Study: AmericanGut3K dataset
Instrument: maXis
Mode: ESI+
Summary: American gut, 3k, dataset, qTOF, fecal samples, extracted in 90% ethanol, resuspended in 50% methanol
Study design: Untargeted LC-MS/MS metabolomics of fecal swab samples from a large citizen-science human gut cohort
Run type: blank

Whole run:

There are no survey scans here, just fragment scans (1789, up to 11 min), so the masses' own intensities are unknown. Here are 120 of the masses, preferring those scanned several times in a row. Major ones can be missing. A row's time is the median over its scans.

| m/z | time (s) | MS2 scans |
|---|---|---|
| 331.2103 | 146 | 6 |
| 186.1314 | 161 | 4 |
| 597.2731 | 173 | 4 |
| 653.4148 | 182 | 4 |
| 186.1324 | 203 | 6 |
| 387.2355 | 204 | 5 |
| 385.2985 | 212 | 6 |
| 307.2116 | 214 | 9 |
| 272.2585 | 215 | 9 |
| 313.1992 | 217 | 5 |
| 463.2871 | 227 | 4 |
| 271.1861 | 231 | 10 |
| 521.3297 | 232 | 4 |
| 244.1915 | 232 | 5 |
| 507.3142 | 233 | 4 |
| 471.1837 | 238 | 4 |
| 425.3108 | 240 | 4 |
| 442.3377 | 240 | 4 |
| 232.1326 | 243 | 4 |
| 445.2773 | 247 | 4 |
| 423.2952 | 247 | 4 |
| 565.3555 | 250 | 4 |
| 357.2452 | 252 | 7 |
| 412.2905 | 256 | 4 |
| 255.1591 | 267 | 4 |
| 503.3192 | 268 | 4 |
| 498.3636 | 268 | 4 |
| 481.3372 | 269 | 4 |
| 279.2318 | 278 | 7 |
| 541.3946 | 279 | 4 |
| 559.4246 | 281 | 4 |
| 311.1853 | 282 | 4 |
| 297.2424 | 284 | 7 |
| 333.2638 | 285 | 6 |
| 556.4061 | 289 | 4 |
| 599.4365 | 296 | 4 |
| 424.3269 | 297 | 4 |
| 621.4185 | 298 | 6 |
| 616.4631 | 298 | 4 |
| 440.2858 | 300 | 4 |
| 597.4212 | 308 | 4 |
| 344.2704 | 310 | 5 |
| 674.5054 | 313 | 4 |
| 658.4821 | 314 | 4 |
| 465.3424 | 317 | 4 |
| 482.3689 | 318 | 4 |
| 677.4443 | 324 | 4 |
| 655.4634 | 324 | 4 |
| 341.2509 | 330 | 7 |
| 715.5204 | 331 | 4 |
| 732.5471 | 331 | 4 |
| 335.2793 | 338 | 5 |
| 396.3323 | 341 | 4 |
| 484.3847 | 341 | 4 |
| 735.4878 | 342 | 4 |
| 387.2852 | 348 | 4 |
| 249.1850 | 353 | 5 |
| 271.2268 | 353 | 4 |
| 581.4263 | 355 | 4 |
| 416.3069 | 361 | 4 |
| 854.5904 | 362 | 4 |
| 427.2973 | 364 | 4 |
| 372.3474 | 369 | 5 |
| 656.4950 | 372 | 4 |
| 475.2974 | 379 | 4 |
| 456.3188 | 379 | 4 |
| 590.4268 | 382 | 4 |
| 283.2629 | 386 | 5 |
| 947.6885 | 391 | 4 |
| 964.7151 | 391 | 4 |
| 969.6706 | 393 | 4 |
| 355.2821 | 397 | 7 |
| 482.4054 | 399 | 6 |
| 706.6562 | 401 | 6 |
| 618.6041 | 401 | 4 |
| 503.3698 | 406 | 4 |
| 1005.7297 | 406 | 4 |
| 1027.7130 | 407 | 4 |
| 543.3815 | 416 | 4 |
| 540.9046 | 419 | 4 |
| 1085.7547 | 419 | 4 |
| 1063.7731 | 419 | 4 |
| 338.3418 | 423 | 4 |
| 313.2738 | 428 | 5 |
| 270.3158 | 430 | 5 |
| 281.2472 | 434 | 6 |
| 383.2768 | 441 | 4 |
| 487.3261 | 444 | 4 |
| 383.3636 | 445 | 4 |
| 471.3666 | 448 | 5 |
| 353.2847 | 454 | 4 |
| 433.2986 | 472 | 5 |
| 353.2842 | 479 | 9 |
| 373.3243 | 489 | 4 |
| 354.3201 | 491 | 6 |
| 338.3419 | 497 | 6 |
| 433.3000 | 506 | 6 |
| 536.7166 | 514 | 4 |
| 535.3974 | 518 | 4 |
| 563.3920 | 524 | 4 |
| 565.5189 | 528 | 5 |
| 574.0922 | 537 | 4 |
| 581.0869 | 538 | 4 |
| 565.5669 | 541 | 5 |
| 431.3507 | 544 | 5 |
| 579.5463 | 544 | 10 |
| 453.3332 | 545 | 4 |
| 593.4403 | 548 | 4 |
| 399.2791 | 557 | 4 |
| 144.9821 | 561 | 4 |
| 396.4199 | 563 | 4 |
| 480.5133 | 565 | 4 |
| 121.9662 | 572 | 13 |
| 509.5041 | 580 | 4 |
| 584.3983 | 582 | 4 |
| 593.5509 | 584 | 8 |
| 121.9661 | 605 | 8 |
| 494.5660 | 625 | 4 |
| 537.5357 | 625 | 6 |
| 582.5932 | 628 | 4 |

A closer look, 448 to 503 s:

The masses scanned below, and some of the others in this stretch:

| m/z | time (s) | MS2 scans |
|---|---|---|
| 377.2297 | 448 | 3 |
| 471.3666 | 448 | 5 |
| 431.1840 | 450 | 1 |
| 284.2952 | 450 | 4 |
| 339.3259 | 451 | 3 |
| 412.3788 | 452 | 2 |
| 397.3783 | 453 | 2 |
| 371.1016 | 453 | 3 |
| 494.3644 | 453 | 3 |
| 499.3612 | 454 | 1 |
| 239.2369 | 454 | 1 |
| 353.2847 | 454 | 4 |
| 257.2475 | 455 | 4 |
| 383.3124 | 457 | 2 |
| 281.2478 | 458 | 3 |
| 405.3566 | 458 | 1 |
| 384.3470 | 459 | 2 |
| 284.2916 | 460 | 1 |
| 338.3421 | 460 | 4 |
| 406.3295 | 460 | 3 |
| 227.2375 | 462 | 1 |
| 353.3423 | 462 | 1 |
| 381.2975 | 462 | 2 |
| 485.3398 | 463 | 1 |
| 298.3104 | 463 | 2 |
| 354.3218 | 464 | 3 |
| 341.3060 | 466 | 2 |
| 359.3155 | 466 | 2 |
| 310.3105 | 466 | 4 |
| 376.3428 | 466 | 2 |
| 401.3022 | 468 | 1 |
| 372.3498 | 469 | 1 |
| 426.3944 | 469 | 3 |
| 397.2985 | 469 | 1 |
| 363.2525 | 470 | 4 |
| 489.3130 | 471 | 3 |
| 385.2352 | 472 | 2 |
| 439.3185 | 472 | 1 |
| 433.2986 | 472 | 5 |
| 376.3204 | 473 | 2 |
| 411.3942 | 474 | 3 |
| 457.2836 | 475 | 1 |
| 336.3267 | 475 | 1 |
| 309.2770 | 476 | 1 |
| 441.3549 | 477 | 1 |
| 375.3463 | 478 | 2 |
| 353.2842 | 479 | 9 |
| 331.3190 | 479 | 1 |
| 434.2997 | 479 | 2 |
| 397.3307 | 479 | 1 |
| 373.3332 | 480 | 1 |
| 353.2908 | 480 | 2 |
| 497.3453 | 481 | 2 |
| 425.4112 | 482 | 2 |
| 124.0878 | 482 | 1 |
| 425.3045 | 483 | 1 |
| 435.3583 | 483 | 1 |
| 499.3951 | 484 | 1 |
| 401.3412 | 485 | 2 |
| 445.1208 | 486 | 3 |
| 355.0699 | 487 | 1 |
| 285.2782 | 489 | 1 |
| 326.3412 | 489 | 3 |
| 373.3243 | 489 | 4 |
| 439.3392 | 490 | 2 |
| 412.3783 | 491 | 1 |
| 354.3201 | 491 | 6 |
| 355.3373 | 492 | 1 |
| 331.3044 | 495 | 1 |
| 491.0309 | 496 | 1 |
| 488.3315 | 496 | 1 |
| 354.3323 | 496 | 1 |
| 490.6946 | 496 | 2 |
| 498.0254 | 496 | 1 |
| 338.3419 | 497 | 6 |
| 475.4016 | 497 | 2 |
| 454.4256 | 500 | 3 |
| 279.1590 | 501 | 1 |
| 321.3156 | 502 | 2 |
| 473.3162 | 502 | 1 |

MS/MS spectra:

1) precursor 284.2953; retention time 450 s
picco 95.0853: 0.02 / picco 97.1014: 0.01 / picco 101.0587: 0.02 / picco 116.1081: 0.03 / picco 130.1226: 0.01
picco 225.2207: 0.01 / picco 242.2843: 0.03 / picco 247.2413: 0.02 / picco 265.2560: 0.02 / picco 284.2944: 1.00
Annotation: Ion formula probably C18H38NO+.

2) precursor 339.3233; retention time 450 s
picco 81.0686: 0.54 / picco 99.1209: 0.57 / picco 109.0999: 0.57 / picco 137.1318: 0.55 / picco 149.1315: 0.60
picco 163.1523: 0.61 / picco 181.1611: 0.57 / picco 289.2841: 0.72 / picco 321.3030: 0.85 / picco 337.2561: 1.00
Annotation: Composition C22H43O2+; not identified further. A better scan would help confirm this. Much of the strong signal is not assigned to this ion.

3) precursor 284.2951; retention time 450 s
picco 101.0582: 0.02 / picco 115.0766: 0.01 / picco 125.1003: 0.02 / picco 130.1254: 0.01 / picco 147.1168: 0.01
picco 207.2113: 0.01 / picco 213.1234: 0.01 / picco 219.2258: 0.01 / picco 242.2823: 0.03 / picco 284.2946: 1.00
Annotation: Composition C18H38NO+; not identified further.

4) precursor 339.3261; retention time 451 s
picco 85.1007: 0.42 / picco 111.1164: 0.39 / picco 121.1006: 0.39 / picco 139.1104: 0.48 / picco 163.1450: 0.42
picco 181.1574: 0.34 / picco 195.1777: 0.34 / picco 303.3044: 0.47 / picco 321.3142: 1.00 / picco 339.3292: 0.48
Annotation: Composition C22H43O2+; not identified further.

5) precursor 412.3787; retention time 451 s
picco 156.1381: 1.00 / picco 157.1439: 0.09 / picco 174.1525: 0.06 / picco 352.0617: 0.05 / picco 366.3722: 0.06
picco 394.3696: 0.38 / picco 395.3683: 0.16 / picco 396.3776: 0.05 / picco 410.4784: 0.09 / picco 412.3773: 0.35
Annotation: Tentatively the lipid Cer 25:1;O2 (C25H49NO3, [M+H]+).
Peak assignments: 156.1381 = C9H18NO+; 366.3722 = C24H48NO+ loss of CH2O2; 394.3696 = C25H48NO2+ loss of H2O; 412.3773 = C25H50NO3+ precursor

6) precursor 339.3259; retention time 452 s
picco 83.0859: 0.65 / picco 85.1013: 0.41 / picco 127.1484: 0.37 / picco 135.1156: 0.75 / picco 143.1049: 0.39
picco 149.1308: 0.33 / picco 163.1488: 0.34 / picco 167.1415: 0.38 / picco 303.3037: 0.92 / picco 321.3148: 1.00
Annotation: Tentatively the lipid FA 22:1 (C22H42O2, [M+H]+).
Peak assignments: 83.0859 = C6H11+; 85.1013 = C6H13+; 127.1484 = C9H19+; 135.1156 = C10H15+; 163.1488 = C12H19+; 303.3037 = C22H39+ loss of 2 H2O; 321.3148 = C22H41O+ loss of H2O

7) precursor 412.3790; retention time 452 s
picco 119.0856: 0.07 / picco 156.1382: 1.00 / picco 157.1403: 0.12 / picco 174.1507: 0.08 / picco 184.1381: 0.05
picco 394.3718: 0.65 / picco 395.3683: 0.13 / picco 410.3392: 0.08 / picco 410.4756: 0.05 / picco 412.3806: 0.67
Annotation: C25H50NO3+; most likely C25H49NO3 as [M+H]+. No structure assigned.
Peak assignments: 119.0856 = C9H11+; 156.1382 = C9H18NO+; 412.3806 = C25H50NO3+ precursor

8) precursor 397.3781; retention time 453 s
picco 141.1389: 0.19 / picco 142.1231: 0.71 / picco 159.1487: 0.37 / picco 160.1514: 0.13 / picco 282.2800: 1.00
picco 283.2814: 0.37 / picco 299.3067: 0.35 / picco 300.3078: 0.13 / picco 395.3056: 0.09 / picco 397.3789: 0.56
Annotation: C24H49N2O2+; most likely C24H48N2O2 as [M+H]+. No structure assigned. Likely class: Fatty Acyls.
Structure candidates for C24H48N2O2 [M+H]+, most likely first: 0.13 CCCCCCCCCCCCCCCC(=O)NCCNC(=O)CCCCC (in silico); 0.87 something else
Peak assignments: 141.1389 = C8H17N2+; 142.1231 = C8H16NO+; 159.1487 = C8H19N2O+; 282.2800 = C18H36NO+; 299.3067 = C18H39N2O+ loss of C6H10O; 397.3789 = C24H49N2O2+ precursor

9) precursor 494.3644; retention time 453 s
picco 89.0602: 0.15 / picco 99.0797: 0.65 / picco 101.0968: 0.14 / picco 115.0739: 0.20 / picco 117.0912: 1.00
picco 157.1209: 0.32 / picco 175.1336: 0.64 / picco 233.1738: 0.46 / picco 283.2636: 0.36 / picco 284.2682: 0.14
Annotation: Ion formula probably C29H52NO3S+. A better scan would help confirm this.
Peak assignments: 99.0797 = C6H11O+; 101.0968 = C6H13O+; 117.0912 = C6H13O2+; 175.1336 = C9H19O3+; 283.2636 = C18H35O2+

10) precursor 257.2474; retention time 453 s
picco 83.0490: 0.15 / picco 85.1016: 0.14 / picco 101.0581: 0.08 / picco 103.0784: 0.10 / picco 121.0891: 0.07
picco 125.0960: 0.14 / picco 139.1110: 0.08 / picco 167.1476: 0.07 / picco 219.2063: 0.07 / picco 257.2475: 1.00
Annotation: Composition C16H33O2+; not identified further.

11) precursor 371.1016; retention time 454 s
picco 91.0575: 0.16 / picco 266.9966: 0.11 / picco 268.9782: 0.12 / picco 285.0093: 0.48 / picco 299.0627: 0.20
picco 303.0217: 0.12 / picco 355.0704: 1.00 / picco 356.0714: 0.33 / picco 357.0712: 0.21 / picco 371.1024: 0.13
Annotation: Reads as siloxane background ion.

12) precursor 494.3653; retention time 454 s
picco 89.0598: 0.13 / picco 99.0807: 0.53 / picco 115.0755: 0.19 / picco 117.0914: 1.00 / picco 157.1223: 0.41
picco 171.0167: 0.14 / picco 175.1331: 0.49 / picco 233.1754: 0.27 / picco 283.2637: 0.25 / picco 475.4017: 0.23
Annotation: Ion formula probably C29H52NO3S+. A better scan would help confirm this.
Peak assignments: 99.0807 = C6H11O+; 115.0755 = C6H11O2+; 117.0914 = C6H13O2+; 157.1223 = C9H17O2+; 175.1331 = C9H19O3+; 283.2637 = C18H35O2+

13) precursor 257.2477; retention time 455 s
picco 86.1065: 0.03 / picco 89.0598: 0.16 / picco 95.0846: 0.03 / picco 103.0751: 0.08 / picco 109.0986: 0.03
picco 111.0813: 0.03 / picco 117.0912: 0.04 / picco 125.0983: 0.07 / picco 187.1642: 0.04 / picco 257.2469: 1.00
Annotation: Composition C16H33O2+; not identified further.

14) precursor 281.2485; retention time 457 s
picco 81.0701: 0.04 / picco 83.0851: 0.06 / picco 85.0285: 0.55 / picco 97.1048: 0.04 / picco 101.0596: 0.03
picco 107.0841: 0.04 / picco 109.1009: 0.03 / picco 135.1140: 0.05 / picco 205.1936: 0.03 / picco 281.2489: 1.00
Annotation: C18H33O2+; most likely C18H32O2 as [M+H]+. No structure assigned.
Structure candidates for C18H32O2 [M+H]+, most likely first: 0.14 CCCCCCCCCCCCC1CC(=O)C=C(C)O1 (in silico); 0.04 5,5-dihexylcyclohexane-1,3-dione, CCCCCCC1(CCCCCC)CC(=O)CC(=O)C1; 0.82 something else
Peak assignments: 81.0701 = C6H9+; 83.0851 = C6H11+; 85.0285 = C4H5O2+; 101.0596 = C5H9O2+; 109.1009 = C8H13+; 205.1936 = C15H25+ loss of C3H8O2; 281.2489 = C18H33O2+ precursor

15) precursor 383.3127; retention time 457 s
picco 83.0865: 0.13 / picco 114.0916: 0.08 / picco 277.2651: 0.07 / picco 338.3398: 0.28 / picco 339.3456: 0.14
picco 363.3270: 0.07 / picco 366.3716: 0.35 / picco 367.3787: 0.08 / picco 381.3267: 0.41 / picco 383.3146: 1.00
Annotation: Composition C21H44NaO4+; not identified further. This ion alone may not settle the call.

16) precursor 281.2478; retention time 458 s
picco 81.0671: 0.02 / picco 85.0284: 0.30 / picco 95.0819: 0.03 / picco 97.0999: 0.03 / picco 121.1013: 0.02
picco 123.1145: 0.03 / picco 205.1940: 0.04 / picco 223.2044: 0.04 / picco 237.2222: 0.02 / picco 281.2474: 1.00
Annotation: C18H33O2+; most likely C18H32O2 as [M+H]+. No structure assigned.
Structure candidates for C18H32O2 [M+H]+, most likely first: 0.14 CCCCCCCCCCCCC1CC(=O)C=C(C)O1 (in silico); 0.04 5,5-dihexylcyclohexane-1,3-dione, CCCCCCC1(CCCCCC)CC(=O)CC(=O)C1; 0.82 something else
Peak assignments: 85.0284 = C4H5O2+; 121.1013 = C9H13+; 205.1940 = C15H25+ loss of C3H8O2; 223.2044 = C15H27O+ loss of C3H6O; 237.2222 = C16H29O+ loss of C2H4O; 281.2474 = C18H33O2+ precursor

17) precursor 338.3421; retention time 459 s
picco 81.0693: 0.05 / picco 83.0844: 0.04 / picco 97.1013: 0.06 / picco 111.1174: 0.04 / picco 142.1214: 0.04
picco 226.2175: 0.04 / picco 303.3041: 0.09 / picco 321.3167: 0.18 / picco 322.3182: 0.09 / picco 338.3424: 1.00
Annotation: Tentatively the lipid FA 22:1 amide (C22H43NO, [M+H]+).

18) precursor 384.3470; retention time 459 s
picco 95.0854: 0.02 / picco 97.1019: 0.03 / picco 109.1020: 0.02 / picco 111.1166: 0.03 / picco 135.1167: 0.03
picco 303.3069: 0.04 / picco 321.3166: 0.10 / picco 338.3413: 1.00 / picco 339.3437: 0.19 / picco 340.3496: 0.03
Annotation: C23H46NO3+; most likely C23H45NO3 as [M+H]+. No structure assigned.
Structure candidates for C23H45NO3 [M+H]+, most likely first: 0.09 23-amino-23-oxotricosanoic acid, NC(=O)CCCCCCCCCCCCCCCCCCCCCC(=O)O; 0.05 2-amino-8-oxotricosanoic acid, CCCCCCCCCCCCCCCC(=O)CCCCCC(N)C(=O)O; 0.86 something else
Peak assignments: 321.3166 = C22H41O+ loss of CH5NO2; 338.3413 = C22H44NO+ loss of CH2O2

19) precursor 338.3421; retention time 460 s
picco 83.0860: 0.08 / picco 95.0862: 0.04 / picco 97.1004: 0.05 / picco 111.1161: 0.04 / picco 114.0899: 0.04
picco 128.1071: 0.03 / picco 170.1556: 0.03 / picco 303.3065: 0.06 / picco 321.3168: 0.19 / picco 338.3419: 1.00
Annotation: Composition C22H44NO+; not identified further.

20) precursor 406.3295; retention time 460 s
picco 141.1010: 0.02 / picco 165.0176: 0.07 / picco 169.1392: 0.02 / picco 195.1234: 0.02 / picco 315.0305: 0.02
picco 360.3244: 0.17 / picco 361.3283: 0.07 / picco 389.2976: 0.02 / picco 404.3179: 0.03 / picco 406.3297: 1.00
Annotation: Elutes with scan 18, and together they fit one molecule, C23H45NO3, as [M+H]+ there and [M+Na]+ here. So this ion is probably C23H45NNaO3+.

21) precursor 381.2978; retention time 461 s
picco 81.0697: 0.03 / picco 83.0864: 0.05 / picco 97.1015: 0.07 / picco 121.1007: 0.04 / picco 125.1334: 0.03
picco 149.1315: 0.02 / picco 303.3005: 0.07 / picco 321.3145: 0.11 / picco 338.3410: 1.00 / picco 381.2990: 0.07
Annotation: Ion formula probably C21H42NaO4+. This ion alone may not settle the call. Much of the strong signal is not assigned to this ion.

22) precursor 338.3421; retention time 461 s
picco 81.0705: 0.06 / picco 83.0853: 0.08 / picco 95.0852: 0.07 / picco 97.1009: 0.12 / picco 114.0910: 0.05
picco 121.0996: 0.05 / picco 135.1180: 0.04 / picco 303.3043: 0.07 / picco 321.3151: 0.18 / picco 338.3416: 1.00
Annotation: C22H44NO+; most likely C22H43NO as [M+H]+. No structure assigned. Likely class: Fatty Acyls.
Peak assignments: 81.0705 = C6H9+; 83.0853 = C6H11+; 95.0852 = C7H11+; 97.1009 = C7H13+; 114.0910 = C6H12NO+; 303.3043 = C22H39+ loss of H2O + NH3; 321.3151 = C22H41O+ loss of NH3; 338.3416 = C22H44NO+ precursor

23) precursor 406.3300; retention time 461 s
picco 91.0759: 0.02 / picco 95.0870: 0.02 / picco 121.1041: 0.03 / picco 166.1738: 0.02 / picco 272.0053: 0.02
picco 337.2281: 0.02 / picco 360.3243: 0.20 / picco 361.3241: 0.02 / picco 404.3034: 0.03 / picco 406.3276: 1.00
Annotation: Comes out with scan 18, and the two masses fit one molecule, C23H45NO3, as [M+H]+ there and [M+Na]+ here. The ion is then C23H45NNaO3+.
Peak assignments: 91.0759 = C4H11O2+; 360.3243 = C22H43NNaO+ loss of CH2O2; 406.3276 = C23H45NNaO3+ precursor

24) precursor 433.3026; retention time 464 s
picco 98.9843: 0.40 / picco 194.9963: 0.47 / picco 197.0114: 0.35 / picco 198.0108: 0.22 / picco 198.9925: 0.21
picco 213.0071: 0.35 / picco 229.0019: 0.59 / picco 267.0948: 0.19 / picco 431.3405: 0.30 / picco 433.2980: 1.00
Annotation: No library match. No formula scored well.

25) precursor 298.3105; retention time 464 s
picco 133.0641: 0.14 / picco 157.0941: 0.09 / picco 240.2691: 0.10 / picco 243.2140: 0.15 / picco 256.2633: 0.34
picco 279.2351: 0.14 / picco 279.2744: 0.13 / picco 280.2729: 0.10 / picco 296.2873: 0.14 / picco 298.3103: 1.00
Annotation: C19H40NO+; most likely C19H39NO as [M+H]+. No structure assigned.

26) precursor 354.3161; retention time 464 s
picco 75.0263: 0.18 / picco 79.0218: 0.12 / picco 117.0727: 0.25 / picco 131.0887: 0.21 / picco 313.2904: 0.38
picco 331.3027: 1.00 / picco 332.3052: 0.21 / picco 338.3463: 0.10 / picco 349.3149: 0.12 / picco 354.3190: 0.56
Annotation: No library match. No formula scored well.

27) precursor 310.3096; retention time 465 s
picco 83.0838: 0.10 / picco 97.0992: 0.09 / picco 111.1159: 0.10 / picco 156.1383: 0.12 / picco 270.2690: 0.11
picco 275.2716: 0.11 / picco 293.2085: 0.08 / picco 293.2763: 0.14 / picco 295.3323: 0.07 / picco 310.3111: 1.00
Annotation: Ion formula probably C20H40NO+.

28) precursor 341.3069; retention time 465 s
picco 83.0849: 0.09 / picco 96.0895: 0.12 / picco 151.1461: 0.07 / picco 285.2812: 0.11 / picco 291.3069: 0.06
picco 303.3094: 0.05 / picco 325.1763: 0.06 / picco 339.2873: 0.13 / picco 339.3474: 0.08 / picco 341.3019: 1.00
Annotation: Ion formula probably C21H41O3+. A better scan would help confirm this.

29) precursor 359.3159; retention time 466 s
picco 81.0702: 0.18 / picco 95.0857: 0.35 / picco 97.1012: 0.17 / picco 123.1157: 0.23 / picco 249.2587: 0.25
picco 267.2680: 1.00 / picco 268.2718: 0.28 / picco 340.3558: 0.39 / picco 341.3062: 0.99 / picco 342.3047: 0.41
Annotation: Tentatively the lipid MG 18:0 (C21H42O4, [M+H]+).
Peak assignments: 81.0702 = C6H9+; 95.0857 = C7H11+; 97.1012 = C7H13+; 123.1157 = C9H15+; 249.2587 = C18H33+; 267.2680 = C18H35O+ loss of C3H8O3; 341.3062 = C21H41O3+ loss of H2O

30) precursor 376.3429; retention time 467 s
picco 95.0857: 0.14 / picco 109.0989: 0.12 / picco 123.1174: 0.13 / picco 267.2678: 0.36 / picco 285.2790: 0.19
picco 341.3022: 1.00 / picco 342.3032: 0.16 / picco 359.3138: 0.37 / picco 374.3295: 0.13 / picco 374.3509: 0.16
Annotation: Comes out with scan 29, and the two masses fit one molecule, C21H42O4, as [M+H]+ there and [M+NH4]+ here. Tentatively the lipid MG 18:0 (C21H42O4, [M+NH4]+).
Peak assignments: 95.0857 = C7H11+; 123.1174 = C9H15+; 267.2678 = C18H35O+; 285.2790 = C18H37O2+ loss of C3H9NO2; 341.3022 = C21H41O3+ loss of H2O + NH3; 359.3138 = C21H43O4+ loss of NH3

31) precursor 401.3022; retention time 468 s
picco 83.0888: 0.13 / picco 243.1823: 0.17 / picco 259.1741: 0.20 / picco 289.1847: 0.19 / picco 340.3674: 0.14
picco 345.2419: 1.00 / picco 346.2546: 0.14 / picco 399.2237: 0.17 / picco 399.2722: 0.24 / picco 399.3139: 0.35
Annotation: Ion formula probably C24H42NaO3+. This ion alone may not settle the call. Much of the strong signal is not assigned to this ion.

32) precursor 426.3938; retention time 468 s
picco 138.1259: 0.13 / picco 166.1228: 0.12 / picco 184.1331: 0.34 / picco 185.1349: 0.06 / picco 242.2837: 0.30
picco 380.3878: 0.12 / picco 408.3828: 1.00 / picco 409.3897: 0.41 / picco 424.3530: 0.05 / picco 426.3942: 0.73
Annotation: C26H52NO3+; most likely C26H51NO3 as [M+H]+. No structure assigned. Likely class: Fatty Acyls.
Structure candidates for C26H51NO3 [M+H]+, most likely first: 0.18 CCCCCCCCCCCCCCCCNC(=O)CCCCCCCCC(=O)O (in silico); 0.82 something else
Peak assignments: 166.1228 = C10H16NO+; 184.1331 = C10H18NO2+; 242.2837 = C16H36N+; 380.3878 = C25H50NO+ loss of CH2O2; 408.3828 = C26H50NO2+ loss of H2O; 426.3942 = C26H52NO3+ precursor

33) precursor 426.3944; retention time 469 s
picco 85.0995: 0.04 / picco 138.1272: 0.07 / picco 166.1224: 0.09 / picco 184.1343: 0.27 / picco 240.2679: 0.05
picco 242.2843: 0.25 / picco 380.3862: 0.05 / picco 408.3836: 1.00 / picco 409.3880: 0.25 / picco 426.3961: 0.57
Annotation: C26H52NO3+; most likely C26H51NO3 as [M+H]+. No structure assigned. Likely class: Fatty Acyls.
Structure candidates for C26H51NO3 [M+H]+, most likely first: 0.18 CCCCCCCCCCCCCCCCNC(=O)CCCCCCCCC(=O)O (in silico); 0.82 something else
Peak assignments: 138.1272 = C9H16N+; 166.1224 = C10H16NO+; 240.2679 = C16H34N+; 242.2843 = C16H36N+; 380.3862 = C25H50NO+ loss of CH2O2; 408.3836 = C26H50NO2+ loss of H2O; 426.3961 = C26H52NO3+ precursor

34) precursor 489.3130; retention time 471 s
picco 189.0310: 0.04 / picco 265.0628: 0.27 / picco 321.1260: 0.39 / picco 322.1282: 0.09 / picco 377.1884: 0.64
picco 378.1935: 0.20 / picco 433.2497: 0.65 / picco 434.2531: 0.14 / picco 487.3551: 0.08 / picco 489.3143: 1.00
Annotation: C29H46O4P+; most likely C29H45O4P as [M+H]+. No structure assigned.
Peak assignments: 189.0310 = C7H10O4P+; 321.1260 = C17H22O4P+; 377.1884 = C21H30O4P+; 433.2497 = C25H38O4P+ loss of C4H8; 489.3143 = C29H46O4P+ precursor

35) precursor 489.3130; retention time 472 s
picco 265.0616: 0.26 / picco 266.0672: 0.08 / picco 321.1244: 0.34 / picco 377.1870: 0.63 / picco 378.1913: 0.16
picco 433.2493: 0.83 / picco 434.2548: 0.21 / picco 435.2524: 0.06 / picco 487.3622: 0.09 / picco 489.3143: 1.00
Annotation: C29H46O4P+; most likely C29H45O4P as [M+H]+. No structure assigned. Likely class: Organic phosphoric acids and derivatives.
Peak assignments: 265.0616 = C13H14O4P+; 321.1244 = C17H22O4P+; 377.1870 = C21H30O4P+; 433.2493 = C25H38O4P+ loss of C4H8; 489.3143 = C29H46O4P+ precursor

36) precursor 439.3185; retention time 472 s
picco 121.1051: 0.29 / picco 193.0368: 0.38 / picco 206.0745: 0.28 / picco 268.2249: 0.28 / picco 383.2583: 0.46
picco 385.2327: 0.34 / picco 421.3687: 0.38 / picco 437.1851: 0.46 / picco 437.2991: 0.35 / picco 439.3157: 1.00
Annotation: Composition C27H44NaO3+; not identified further. This ion alone may not settle the call.

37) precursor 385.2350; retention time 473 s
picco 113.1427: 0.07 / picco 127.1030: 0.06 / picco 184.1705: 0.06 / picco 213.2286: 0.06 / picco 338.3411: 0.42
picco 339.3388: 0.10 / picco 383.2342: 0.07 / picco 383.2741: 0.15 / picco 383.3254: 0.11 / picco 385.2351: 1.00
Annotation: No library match. No formula scored well.

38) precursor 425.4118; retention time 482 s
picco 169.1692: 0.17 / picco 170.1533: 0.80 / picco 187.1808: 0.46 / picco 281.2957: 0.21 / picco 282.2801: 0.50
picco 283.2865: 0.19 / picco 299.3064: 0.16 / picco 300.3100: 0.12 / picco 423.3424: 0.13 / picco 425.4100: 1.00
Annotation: C26H53N2O2+; most likely C26H52N2O2 as [M+H]+. No structure assigned.
Structure candidates for C26H52N2O2 [M+H]+, most likely first: 0.20 CCCCCCCCCCCCCCCC(=O)NCCNC(=O)CCCCCCC (in silico); 0.80 something else
Peak assignments: 169.1692 = C10H21N2+; 170.1533 = C10H20NO+; 187.1808 = C10H23N2O+; 281.2957 = C18H37N2+; 282.2801 = C18H36NO+; 299.3064 = C18H39N2O+; 425.4100 = C26H53N2O2+ precursor

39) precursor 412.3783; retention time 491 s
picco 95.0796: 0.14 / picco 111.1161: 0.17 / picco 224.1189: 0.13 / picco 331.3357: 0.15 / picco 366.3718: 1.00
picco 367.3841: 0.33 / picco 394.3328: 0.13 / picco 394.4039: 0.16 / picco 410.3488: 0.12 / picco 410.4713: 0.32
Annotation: Composition C25H50NO3+; not identified further.
Peak assignments: 111.1161 = C8H15+; 331.3357 = C24H43+; 366.3718 = C24H48NO+ loss of CH2O2

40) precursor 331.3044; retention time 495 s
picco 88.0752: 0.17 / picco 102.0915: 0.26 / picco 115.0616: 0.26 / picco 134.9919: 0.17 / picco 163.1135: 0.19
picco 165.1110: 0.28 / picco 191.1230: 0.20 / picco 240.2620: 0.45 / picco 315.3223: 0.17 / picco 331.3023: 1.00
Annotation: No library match. No formula scored well. Small ions: 102.0915 C5H12NO+, 88.0752 C4H10NO+.

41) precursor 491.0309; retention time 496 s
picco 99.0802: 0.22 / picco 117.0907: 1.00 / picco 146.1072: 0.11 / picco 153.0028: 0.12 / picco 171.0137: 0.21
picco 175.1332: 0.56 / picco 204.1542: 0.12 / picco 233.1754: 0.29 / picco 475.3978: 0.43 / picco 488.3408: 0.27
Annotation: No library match. No formula scored well.

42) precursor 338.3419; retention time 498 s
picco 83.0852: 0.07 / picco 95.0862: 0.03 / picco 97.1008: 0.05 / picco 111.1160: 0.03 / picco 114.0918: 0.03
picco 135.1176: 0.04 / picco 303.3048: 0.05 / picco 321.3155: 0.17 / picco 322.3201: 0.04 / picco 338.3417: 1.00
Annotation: [M+H]+ of FA 22:1 amide, C22H43NO; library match, given at the level the spectrum supports. Class: fatty acid amide.
Peak assignments: 83.0852 = C6H11+; 95.0862 = C7H11+; 97.1008 = C7H13+; 111.1160 = C8H15+; 114.0918 = C6H12NO+; 135.1176 = C10H15+; 303.3048 = C22H39+ loss of H2O + NH3; 321.3155 = C22H41O+ loss of NH3; 338.3417 = C22H44NO+ precursor

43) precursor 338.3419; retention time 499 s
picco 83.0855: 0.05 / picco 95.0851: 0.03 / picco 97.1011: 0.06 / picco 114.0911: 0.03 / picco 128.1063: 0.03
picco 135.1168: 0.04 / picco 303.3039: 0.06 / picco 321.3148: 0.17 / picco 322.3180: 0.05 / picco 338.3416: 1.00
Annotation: FA 22:1 amide, C22H43NO, [M+H]+ (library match). Double-bond position and branching are not determined. (fatty acid amide).
Peak assignments: 83.0855 = C6H11+; 95.0851 = C7H11+; 97.1011 = C7H13+; 114.0911 = C6H12NO+; 128.1063 = C7H14NO+; 135.1168 = C10H15+; 303.3039 = C22H39+ loss of H2O + NH3; 321.3148 = C22H41O+ loss of NH3; 338.3416 = C22H44NO+ precursor

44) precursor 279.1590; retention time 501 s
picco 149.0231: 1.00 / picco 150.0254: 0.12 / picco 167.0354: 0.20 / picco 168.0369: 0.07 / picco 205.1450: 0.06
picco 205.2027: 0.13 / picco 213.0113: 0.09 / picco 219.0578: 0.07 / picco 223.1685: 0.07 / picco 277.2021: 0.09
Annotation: C16H23O4+; most likely C16H22O4 as [M+H]+. No structure assigned. Likely class: Benzene and substituted derivatives. A better scan would help confirm this.
Structure candidates for C16H22O4 [M+H]+, most likely first: 0.27 Diisobutyl phthalate, CC(C)COC(=O)c1ccccc1C(=O)OCC(C)C; 0.09 di-sec-butyl phthalate, CCC(C)OC(=O)c1ccccc1C(=O)OC(C)CC; 0.64 something else
Peak assignments: 149.0231 = C8H5O3+; 223.1685 = C14H23O2+ loss of C2O2

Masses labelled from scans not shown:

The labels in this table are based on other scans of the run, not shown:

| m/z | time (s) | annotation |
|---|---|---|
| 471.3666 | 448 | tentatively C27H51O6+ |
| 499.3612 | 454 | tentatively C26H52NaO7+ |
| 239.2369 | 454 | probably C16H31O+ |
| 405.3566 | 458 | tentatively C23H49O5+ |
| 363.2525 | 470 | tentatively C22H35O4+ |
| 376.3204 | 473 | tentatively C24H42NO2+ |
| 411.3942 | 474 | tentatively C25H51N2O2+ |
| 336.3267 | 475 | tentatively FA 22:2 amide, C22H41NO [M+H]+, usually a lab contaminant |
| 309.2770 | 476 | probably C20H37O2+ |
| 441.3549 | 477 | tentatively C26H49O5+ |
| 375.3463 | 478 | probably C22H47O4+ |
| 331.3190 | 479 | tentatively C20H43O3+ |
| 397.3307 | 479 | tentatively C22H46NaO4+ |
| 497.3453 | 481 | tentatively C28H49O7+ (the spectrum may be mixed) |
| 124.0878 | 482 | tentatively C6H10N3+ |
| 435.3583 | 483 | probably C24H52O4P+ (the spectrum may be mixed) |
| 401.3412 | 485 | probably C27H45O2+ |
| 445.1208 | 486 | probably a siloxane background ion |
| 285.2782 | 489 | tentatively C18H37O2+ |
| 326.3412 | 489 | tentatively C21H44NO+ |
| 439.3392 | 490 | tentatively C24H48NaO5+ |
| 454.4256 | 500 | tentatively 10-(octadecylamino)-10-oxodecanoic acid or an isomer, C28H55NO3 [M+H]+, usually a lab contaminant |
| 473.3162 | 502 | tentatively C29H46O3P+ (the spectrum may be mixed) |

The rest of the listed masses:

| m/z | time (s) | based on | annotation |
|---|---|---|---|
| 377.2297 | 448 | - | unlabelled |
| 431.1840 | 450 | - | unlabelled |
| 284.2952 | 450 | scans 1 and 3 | tentatively C18H38NO+ |
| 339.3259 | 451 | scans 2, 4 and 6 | tentatively FA 22:1, C22H42O2 [M+H]+ |
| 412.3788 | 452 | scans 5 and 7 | tentatively Cer 25:1;O2, C25H49NO3 [M+H]+ |
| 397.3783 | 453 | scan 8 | probably C24H48N2O2 [M+H]+ |
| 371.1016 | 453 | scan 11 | probably a siloxane background ion |
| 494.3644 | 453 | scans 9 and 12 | tentatively C29H52NO3S+ |
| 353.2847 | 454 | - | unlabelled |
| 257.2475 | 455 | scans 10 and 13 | probably C16H33O2+ |
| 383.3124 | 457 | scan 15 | probably C21H44NaO4+ |
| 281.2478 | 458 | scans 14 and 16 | probably C18H32O2 [M+H]+ |
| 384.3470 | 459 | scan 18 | probably C23H45NO3 [M+H]+ |
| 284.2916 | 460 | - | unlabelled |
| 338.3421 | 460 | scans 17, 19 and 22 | tentatively FA 22:1 amide, C22H43NO [M+H]+, usually a lab contaminant |
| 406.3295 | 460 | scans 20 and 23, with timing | probably [M+Na]+ of the molecule that gives 384.3470 (C23H45NO3) |
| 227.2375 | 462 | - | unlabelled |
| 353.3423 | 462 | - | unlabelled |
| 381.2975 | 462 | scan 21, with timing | probably [M+Na]+ of the molecule that gives 359.3155 (tentatively MG 18:0) |
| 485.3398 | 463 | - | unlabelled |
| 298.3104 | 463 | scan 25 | probably C19H39NO [M+H]+ |
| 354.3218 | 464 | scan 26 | unlabelled |
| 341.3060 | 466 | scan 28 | tentatively C21H41O3+ |
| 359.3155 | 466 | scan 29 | tentatively MG 18:0, C21H42O4 [M+H]+ |
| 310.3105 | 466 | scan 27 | tentatively C20H40NO+ |
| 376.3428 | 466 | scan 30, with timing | probably [M+NH4]+ of the molecule that gives 359.3155 (tentatively MG 18:0) |
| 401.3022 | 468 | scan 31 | tentatively C24H42NaO3+ (the spectrum may be mixed) |
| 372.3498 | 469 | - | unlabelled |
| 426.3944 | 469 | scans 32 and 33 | probably C26H51NO3 [M+H]+ |
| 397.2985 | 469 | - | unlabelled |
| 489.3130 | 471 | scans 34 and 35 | probably C29H45O4P [M+H]+ |
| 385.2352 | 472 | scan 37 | unlabelled |
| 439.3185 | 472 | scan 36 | probably C27H44NaO3+ |
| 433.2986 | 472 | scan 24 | unlabelled |
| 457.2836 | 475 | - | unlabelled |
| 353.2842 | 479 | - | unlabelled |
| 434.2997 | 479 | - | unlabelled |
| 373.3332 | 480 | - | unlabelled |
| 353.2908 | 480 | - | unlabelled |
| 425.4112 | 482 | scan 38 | probably C26H52N2O2 [M+H]+ |
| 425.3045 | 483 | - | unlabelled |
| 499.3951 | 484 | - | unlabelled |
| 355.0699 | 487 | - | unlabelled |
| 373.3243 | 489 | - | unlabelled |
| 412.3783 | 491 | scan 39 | C25H50NO3+ |
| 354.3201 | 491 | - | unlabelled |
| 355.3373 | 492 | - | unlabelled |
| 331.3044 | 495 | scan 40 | unlabelled |
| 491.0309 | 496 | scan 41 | unlabelled |
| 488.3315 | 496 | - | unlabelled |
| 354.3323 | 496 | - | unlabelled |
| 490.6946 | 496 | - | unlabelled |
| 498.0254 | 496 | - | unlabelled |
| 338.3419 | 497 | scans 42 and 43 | putatively FA 22:1 amide, C22H43NO [M+H]+, usually a lab contaminant |
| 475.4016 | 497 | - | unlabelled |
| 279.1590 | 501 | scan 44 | probably C16H22O4 [M+H]+ |
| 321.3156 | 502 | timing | probably [M+H-NH3]+ of the molecule that gives 338.3419 (putatively FA 22:1 amide), usually a lab contaminant |

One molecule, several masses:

- At 459 s, 2 masses probably come from one molecule, C23H45NO3: 384.3470 [M+H]+ and 406.3295 [M+Na]+.
- At 466 s, 3 masses probably come from one molecule, tentatively MG 18:0 (C21H42O4): 359.3155 [M+H]+, 381.2975 [M+Na]+ and 376.3428 [M+NH4]+.
- At 497 s, 2 masses probably come from one molecule, putatively FA 22:1 amide (C22H43NO), usually a lab contaminant: 338.3419 [M+H]+ and 321.3156 [M+H-NH3]+.